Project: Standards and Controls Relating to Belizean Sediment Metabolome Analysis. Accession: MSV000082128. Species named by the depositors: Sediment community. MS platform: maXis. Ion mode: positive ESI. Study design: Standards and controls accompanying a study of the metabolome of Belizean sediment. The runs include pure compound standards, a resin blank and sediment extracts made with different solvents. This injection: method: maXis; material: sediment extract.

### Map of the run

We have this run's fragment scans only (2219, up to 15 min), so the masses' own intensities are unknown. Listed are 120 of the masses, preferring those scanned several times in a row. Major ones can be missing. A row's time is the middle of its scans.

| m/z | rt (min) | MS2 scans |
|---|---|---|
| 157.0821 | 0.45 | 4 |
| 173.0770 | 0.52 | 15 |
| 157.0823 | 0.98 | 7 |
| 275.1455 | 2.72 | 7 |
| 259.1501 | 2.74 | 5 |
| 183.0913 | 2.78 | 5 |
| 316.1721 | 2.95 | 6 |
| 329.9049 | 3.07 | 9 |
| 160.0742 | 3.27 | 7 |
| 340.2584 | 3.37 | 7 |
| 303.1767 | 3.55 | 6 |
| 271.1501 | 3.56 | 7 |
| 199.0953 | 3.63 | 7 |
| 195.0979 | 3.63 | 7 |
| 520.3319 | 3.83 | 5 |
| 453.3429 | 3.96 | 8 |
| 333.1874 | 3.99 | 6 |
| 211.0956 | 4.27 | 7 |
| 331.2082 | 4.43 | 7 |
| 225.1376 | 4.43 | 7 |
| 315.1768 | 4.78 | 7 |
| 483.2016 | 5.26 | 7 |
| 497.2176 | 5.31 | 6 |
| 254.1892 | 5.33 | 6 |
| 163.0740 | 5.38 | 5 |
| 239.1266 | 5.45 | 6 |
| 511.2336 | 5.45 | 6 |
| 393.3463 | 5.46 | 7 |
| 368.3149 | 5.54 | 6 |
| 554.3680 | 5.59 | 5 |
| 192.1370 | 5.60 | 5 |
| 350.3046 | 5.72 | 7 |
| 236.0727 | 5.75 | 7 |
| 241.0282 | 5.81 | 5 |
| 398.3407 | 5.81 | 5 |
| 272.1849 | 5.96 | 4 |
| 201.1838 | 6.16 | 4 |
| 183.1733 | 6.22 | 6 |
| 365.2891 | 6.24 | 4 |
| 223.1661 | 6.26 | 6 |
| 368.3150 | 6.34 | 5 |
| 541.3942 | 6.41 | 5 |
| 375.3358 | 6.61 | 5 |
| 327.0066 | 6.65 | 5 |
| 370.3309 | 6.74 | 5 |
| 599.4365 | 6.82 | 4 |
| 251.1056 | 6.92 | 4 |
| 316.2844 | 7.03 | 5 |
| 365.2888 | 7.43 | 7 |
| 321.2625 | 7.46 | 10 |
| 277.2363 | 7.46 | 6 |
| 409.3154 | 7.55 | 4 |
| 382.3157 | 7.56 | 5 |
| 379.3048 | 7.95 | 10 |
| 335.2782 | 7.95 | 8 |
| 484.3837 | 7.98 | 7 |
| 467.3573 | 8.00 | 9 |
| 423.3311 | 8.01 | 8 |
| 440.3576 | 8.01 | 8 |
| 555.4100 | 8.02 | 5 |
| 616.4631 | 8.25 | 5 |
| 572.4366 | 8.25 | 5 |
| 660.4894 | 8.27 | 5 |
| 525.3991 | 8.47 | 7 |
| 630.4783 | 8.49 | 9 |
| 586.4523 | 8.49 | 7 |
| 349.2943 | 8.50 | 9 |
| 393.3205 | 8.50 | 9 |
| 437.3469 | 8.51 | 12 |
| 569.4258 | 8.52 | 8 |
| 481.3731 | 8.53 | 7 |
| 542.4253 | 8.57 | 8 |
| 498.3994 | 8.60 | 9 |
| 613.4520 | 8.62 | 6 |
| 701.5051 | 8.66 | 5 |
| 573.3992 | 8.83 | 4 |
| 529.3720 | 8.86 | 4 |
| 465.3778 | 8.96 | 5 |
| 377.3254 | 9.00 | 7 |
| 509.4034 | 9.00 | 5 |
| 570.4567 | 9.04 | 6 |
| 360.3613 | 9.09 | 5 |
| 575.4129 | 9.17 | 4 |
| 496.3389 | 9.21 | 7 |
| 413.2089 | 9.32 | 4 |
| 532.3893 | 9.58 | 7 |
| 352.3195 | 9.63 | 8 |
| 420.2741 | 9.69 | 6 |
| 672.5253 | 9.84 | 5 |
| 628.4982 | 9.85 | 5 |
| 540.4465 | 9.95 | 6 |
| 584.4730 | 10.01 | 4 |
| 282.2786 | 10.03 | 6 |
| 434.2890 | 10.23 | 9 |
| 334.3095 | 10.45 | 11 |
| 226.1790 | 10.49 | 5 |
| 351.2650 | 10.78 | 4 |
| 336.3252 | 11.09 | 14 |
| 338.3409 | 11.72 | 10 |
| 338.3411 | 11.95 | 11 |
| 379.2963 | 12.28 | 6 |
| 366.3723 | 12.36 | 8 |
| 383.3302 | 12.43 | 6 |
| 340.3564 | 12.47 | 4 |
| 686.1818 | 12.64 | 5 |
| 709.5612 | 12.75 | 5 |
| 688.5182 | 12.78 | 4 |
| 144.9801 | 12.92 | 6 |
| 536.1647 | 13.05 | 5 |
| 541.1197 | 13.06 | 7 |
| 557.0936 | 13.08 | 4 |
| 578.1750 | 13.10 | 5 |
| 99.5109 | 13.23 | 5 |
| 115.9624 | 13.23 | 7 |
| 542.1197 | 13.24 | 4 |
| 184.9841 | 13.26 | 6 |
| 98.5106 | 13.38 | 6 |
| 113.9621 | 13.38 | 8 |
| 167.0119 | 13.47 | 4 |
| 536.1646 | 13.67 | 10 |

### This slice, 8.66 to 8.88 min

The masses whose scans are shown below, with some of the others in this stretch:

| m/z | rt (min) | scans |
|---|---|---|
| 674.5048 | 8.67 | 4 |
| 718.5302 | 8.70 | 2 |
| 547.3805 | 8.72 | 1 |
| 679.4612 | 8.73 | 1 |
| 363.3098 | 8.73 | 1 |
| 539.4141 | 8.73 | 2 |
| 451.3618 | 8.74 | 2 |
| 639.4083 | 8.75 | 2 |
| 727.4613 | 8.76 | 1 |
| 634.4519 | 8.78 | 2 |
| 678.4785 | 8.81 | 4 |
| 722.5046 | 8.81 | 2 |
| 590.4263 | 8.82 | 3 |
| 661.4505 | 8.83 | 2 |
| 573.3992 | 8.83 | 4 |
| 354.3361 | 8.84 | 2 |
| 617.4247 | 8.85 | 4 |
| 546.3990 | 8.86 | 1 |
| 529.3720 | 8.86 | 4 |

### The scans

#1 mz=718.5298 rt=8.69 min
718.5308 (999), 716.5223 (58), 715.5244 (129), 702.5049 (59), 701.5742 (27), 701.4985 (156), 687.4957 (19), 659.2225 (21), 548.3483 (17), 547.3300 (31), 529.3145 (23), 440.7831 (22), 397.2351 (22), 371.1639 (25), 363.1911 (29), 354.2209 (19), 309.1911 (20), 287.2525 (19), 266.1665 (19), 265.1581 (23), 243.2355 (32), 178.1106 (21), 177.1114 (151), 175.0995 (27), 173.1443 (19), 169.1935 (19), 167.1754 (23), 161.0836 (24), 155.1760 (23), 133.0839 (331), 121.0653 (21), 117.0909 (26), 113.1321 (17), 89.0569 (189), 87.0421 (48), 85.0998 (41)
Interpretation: Losses from the precursor: NH3 to 701.4985. By mass alone: 169.1935 C12H25+, 113.1321 C8H17+.

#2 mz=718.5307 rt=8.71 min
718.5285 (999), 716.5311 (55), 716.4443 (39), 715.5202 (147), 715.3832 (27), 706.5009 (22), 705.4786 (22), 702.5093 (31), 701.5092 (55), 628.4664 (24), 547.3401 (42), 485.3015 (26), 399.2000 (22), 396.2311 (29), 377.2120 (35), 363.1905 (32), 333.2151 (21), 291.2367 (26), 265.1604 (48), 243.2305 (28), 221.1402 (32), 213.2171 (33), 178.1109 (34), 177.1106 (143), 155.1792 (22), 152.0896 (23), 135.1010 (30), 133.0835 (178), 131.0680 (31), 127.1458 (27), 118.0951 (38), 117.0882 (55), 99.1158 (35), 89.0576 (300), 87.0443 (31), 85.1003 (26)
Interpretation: Ion formula C35H76NO13+; adduct and structure open. A better scan would help confirm this.

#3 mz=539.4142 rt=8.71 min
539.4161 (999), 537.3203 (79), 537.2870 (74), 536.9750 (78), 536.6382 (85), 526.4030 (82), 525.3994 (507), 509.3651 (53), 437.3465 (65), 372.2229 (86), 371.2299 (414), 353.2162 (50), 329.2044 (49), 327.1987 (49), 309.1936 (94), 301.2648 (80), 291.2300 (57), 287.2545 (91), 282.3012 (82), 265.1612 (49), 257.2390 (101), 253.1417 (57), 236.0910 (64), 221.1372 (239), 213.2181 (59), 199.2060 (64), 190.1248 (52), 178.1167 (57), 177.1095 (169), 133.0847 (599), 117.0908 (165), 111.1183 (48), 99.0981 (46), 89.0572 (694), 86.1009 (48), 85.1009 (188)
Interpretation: By mass alone: 117.0908 C6H13O2+, 85.1009 C6H13+.

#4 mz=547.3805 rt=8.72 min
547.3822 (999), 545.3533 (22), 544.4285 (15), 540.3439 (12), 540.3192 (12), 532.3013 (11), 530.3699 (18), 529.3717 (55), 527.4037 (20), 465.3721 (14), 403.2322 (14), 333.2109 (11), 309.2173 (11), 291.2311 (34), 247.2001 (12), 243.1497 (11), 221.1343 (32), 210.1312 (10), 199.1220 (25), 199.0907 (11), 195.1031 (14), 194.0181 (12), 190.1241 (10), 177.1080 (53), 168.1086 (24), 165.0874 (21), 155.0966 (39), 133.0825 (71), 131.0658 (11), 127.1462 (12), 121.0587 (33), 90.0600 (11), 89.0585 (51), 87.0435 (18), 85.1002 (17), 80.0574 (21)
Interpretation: By mass alone: 89.0585 C4H9O2+, 87.0435 C4H7O2+, 85.1002 C6H13+. Commonly read as 89.0585 (polyethylene glycol unit), though other structures fit.

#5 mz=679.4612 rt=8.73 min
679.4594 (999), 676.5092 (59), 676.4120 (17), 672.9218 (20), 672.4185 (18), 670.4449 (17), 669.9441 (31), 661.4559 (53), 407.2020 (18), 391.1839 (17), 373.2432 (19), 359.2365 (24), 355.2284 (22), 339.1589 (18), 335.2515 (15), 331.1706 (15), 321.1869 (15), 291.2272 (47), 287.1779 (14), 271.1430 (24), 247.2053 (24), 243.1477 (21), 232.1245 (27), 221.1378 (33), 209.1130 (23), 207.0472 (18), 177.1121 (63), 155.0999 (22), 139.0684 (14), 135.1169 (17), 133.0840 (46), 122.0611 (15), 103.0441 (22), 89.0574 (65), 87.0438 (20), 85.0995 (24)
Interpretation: Ion formula probably C33H68NaO12+. Another ion of the same compound would help confirm this.

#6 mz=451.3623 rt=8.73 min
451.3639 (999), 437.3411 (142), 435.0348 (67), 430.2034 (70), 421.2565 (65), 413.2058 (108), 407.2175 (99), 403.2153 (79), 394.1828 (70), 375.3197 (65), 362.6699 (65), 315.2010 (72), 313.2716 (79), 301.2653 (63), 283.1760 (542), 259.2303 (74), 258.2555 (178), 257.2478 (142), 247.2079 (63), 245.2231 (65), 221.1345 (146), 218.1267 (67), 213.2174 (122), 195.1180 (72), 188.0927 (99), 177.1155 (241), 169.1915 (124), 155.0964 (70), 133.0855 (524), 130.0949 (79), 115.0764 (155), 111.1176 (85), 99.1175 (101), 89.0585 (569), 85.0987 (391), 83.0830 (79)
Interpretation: By mass alone: 133.0855 C6H13O3+, 89.0585 C4H9O2+. Commonly read as 133.0855 (polyethylene glycol unit), 89.0585 (polyethylene glycol unit), though other structures fit.

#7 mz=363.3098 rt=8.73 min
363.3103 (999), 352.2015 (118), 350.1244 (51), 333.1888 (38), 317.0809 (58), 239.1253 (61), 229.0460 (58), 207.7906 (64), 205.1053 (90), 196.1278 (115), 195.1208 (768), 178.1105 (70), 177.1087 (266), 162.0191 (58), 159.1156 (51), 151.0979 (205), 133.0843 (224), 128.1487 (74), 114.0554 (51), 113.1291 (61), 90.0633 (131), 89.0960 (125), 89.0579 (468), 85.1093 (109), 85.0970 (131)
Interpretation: By mass alone: 159.1156 C12H15+, 89.0960 C5H13O+.

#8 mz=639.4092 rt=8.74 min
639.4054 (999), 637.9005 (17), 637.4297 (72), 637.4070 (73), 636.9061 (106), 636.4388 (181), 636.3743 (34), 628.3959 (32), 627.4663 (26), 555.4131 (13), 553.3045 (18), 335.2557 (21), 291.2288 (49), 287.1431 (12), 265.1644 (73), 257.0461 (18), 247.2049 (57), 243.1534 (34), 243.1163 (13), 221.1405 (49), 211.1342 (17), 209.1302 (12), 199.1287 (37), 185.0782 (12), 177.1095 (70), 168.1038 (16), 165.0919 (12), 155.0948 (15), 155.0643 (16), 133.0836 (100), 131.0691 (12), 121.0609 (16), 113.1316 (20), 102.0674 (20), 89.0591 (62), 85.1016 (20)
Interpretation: Ion formula probably C33H60NaO10+. Another ion of the same compound would help confirm this.

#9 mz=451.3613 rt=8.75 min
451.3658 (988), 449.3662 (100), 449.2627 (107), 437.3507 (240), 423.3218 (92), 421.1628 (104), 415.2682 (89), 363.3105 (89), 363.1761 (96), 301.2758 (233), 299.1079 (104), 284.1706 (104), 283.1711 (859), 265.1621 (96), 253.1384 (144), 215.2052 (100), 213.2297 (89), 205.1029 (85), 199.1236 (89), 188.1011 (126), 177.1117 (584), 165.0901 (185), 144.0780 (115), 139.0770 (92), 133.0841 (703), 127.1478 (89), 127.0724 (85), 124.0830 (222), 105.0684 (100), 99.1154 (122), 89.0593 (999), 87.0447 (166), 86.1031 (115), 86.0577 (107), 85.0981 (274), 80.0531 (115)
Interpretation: By mass alone: 165.0901 C10H13O2+, 127.1478 C9H19+, 105.0684 C8H9+, 99.1154 C7H15+, 89.0593 C4H9O2+. Commonly read as 89.0593 (polyethylene glycol unit), though other structures fit.

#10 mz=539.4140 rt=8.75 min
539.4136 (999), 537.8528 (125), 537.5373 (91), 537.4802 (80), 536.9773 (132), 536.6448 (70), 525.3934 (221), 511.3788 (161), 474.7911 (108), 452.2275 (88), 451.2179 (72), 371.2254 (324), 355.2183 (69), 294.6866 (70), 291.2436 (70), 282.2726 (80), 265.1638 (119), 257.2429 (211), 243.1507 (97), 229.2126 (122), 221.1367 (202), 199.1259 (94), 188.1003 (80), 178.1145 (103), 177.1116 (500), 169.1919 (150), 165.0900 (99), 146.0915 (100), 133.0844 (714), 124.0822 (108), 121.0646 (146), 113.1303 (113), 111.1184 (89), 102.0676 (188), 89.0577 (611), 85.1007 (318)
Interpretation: Ion C28H59O9+, likely [M+H]+ of C28H58O9; structure open.

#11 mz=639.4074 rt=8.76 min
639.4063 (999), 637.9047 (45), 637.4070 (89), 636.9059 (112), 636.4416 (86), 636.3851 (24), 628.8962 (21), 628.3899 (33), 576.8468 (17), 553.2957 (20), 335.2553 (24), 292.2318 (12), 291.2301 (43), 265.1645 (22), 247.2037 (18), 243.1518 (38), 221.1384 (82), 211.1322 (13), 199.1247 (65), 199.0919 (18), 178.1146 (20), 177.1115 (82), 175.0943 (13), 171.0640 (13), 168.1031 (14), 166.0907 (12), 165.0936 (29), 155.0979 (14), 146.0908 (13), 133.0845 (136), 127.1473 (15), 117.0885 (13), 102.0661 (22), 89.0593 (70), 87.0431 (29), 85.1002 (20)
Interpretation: Ion formula C33H60NaO10+; adduct and structure open. Another ion of the same compound would help confirm this.

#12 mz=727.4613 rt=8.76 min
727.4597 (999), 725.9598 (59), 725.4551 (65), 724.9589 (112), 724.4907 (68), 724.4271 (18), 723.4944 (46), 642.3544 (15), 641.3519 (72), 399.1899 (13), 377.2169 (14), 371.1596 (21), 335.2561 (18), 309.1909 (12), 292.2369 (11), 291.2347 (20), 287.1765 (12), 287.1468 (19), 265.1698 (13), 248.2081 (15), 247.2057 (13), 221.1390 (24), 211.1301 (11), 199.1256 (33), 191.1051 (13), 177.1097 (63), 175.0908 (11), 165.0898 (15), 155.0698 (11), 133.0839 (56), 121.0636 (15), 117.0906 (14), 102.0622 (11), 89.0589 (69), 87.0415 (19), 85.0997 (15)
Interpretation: By mass alone: 155.0698 C8H11O3+, 117.0906 C6H13O2+, 89.0589 C4H9O2+. Commonly read as 89.0589 (polyethylene glycol unit), though other structures fit.

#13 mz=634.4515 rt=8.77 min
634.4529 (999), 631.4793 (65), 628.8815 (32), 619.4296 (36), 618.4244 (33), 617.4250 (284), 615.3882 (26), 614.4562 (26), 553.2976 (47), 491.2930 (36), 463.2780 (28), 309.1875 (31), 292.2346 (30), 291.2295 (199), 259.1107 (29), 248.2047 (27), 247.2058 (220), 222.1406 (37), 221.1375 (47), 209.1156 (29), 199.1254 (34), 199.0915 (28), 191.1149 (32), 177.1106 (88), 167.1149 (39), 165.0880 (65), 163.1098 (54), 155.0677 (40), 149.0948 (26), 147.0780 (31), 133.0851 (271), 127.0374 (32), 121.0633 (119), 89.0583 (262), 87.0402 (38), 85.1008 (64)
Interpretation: By mass alone: 149.0948 C10H13O+, 133.0851 C6H13O3+, 85.1008 C6H13+. Commonly read as 133.0851 (polyethylene glycol unit), though other structures fit.

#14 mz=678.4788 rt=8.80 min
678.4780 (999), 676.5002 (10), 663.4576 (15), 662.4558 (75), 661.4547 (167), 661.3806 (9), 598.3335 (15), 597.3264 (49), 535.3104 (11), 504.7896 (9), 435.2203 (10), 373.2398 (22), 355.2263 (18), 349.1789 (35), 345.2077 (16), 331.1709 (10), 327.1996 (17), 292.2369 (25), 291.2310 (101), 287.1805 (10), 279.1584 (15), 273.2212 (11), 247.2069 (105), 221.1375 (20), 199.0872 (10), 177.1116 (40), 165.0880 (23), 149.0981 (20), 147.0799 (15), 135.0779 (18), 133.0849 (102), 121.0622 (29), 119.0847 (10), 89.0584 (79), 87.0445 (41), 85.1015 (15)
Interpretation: Ion C35H68NO11+, likely [M+NH4]+ of C35H64O11; structure open.

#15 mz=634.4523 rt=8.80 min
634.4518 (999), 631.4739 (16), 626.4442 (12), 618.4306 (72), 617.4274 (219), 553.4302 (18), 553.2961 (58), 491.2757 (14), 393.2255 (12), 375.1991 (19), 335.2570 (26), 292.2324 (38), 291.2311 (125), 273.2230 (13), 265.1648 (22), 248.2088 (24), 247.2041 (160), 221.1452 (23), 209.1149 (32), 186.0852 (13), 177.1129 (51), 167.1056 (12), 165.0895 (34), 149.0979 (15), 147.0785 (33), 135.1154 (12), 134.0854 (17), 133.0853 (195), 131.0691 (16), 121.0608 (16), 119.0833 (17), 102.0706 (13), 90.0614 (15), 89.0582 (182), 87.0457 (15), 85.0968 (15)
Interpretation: Ion formula C33H64NO10+; adduct and structure open. Estimated probability 1.00. Class: Phenol ethers.
Fragment ions:
- 89.0582 = C4H9O2+
- 131.0691 = C6H11O3+
- 133.0853 = C6H13O3+
- 135.1154 = C10H15+
- 147.0785 = C10H11O+
- 165.0895 = C10H13O2+
- 167.1056 = C10H15O2+
- 177.1129 = C11H15NO+•
- 209.1149 = C12H17O3+
- 247.2041 = C17H27O+
- 335.2570 = C21H35O3+
- 375.1991 = C18H31O8+
- 634.4518 = precursor

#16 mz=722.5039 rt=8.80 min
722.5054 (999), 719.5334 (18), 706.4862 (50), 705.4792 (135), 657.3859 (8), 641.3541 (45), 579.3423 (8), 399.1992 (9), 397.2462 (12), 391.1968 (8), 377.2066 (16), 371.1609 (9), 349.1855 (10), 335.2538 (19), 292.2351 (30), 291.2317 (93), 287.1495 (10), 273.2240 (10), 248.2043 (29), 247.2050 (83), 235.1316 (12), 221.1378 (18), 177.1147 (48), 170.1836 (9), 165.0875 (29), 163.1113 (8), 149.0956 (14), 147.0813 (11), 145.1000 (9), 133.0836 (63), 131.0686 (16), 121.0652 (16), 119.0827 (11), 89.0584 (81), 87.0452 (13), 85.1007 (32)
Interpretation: By mass alone: 163.1113 C11H15O+, 149.0956 C10H13O+, 145.1000 C11H13+, 89.0584 C4H9O2+, 85.1007 C6H13+. Commonly read as 89.0584 (polyethylene glycol unit), though other structures fit.

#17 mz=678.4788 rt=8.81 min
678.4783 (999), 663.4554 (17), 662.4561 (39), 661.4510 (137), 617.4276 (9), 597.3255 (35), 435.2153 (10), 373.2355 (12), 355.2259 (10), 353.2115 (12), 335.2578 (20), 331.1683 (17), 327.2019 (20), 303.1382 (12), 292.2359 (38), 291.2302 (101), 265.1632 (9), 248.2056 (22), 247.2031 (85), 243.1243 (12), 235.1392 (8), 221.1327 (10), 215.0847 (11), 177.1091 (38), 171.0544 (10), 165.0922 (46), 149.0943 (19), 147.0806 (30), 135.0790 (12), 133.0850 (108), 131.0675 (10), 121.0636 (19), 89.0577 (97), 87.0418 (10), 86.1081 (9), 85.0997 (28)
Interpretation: Losses from the precursor: NH3 to 661.4510. By mass alone: 133.0850 C6H13O3+. Commonly read as 133.0850 (polyethylene glycol unit), though other structures fit.

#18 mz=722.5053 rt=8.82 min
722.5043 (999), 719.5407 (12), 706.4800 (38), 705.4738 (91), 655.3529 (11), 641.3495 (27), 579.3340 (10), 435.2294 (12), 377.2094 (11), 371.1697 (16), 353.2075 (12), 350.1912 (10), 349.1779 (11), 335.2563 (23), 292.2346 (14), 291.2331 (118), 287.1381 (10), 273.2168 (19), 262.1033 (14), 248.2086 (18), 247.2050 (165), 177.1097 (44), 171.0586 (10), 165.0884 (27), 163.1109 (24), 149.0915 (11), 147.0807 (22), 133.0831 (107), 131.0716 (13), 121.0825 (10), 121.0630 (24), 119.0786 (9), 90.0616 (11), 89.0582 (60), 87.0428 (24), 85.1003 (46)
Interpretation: Losses from the precursor: NH3 to 705.4738. By mass alone: 163.1109 C11H15O+, 149.0915 C5H13N2O3+, 87.0428 C4H7O2+, 85.1003 C6H13+.

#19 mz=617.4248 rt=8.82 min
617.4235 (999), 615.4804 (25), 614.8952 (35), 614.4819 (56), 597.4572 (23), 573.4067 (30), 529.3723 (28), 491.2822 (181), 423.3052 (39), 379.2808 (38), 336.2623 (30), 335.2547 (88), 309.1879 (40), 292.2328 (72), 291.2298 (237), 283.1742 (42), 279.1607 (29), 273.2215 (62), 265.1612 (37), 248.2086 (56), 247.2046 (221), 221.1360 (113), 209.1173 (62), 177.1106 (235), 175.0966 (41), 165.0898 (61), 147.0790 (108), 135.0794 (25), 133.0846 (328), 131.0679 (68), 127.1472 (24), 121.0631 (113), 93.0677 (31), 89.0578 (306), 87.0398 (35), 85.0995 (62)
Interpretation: Likely Nonoxynol-9, CCCCCCCCCc1ccc(OCCOCCOCCOCCOCCOCCOCCOCCOCCO)cc1 or a close isomer (C33H60O10, [M+H]+). Estimated probability 0.88.
Fragment ions:
- 121.0631 = C8H9O+
- 127.1472 = C9H19+
- 133.0846 = C6H13O3+
- 135.0794 = C9H11O+
- 147.0790 = C10H11O+
- 165.0898 = C10H13O2+
- 177.1106 = C8H17O4+
- 221.1360 = C10H21O5+
- 247.2046 = C17H27O+
- 283.1742 = C12H27O7+
- 291.2298 = C19H31O2+
- 309.1879 = C14H29O7+
- 335.2547 = C21H35O3+
- 379.2808 = C23H39O4+
- 491.2822 = C24H43O10+
- 617.4235 = precursor
Candidates for C33H60O10 [M+H]+, with the chance of each:
- Nonoxynol-9, CCCCCCCCCc1ccc(OCCOCCOCCOCCOCCOCCOCCOCCOCCO)cc1 37%
- CCC(C)CC(C)(CC)c1ccc(OCCOCCOCCOCCOCCOCCOCCOCCOCCO)cc1 13%
- CCC(C)CCC(CC)c1ccc(OCCOCCOCCOCCOCCOCCOCCOCCOCCO)cc1 9%
- CCCCCCC(C)(C)c1ccc(OCCOCCOCCOCCOCCOCCOCCOCCOCCO)cc1 6%
- none of these 35%

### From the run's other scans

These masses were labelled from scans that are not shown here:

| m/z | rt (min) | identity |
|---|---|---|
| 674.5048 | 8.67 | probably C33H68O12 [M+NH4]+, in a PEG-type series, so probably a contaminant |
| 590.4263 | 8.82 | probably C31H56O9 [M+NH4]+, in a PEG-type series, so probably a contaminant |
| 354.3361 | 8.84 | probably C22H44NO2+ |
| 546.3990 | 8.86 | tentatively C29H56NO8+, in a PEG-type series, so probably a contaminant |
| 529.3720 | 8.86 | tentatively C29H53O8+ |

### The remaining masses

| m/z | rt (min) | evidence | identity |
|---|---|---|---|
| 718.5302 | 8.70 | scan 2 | probably C35H76NO13+, in a PEG-type series, so probably a contaminant |
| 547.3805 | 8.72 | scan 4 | unassigned |
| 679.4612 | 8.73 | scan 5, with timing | probably [M+Na]+ of the molecule that gives 674.5048 (C33H68O12), in a PEG-type series, so probably a contaminant |
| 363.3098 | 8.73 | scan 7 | unassigned |
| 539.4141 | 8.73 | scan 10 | probably C28H58O9 [M+H]+ |
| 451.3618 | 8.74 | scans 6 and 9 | unassigned |
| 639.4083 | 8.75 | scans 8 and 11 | tentatively C33H60NaO10+ |
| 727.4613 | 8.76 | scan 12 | unassigned |
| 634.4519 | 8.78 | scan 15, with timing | probably [M+NH4]+ of the molecule that gives 617.4247 (likely Nonoxynol-9 or an isomer), usually a lab contaminant |
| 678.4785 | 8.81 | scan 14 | probably C35H64O11 [M+NH4]+, in a PEG-type series, so probably a contaminant |
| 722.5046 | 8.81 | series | probably an ethoxylated polymer, in a series 44.026 Da apart in neutral mass |
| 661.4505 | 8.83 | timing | probably [M+H]+ of the molecule that gives 678.4785 (C35H64O11), in a PEG-type series, so probably a contaminant |
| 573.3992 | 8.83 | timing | probably [M+H]+ of the molecule that gives 590.4263 (C31H56O9), in a PEG-type series, so probably a contaminant |
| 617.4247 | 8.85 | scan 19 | likely Nonoxynol-9 or an isomer, C33H60O10 [M+H]+, usually a lab contaminant |

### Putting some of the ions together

- At 8.67 min, 2 masses probably come from one molecule, C33H68O12, in a PEG-type series, so probably a contaminant: 674.5048 [M+NH4]+ and 679.4612 [M+Na]+.
- At 8.81 min, 2 masses probably come from one molecule, C35H64O11, in a PEG-type series, so probably a contaminant: 678.4785 [M+NH4]+ and 661.4505 [M+H]+.
- At 8.82 min, 2 masses probably come from one molecule, C31H56O9, in a PEG-type series, so probably a contaminant: 590.4263 [M+NH4]+ and 573.3992 [M+H]+.
- At 8.85 min, 2 masses probably come from one molecule, likely Nonoxynol-9 or an isomer (C33H60O10), usually a lab contaminant: 617.4247 [M+H]+ and 634.4519 [M+NH4]+.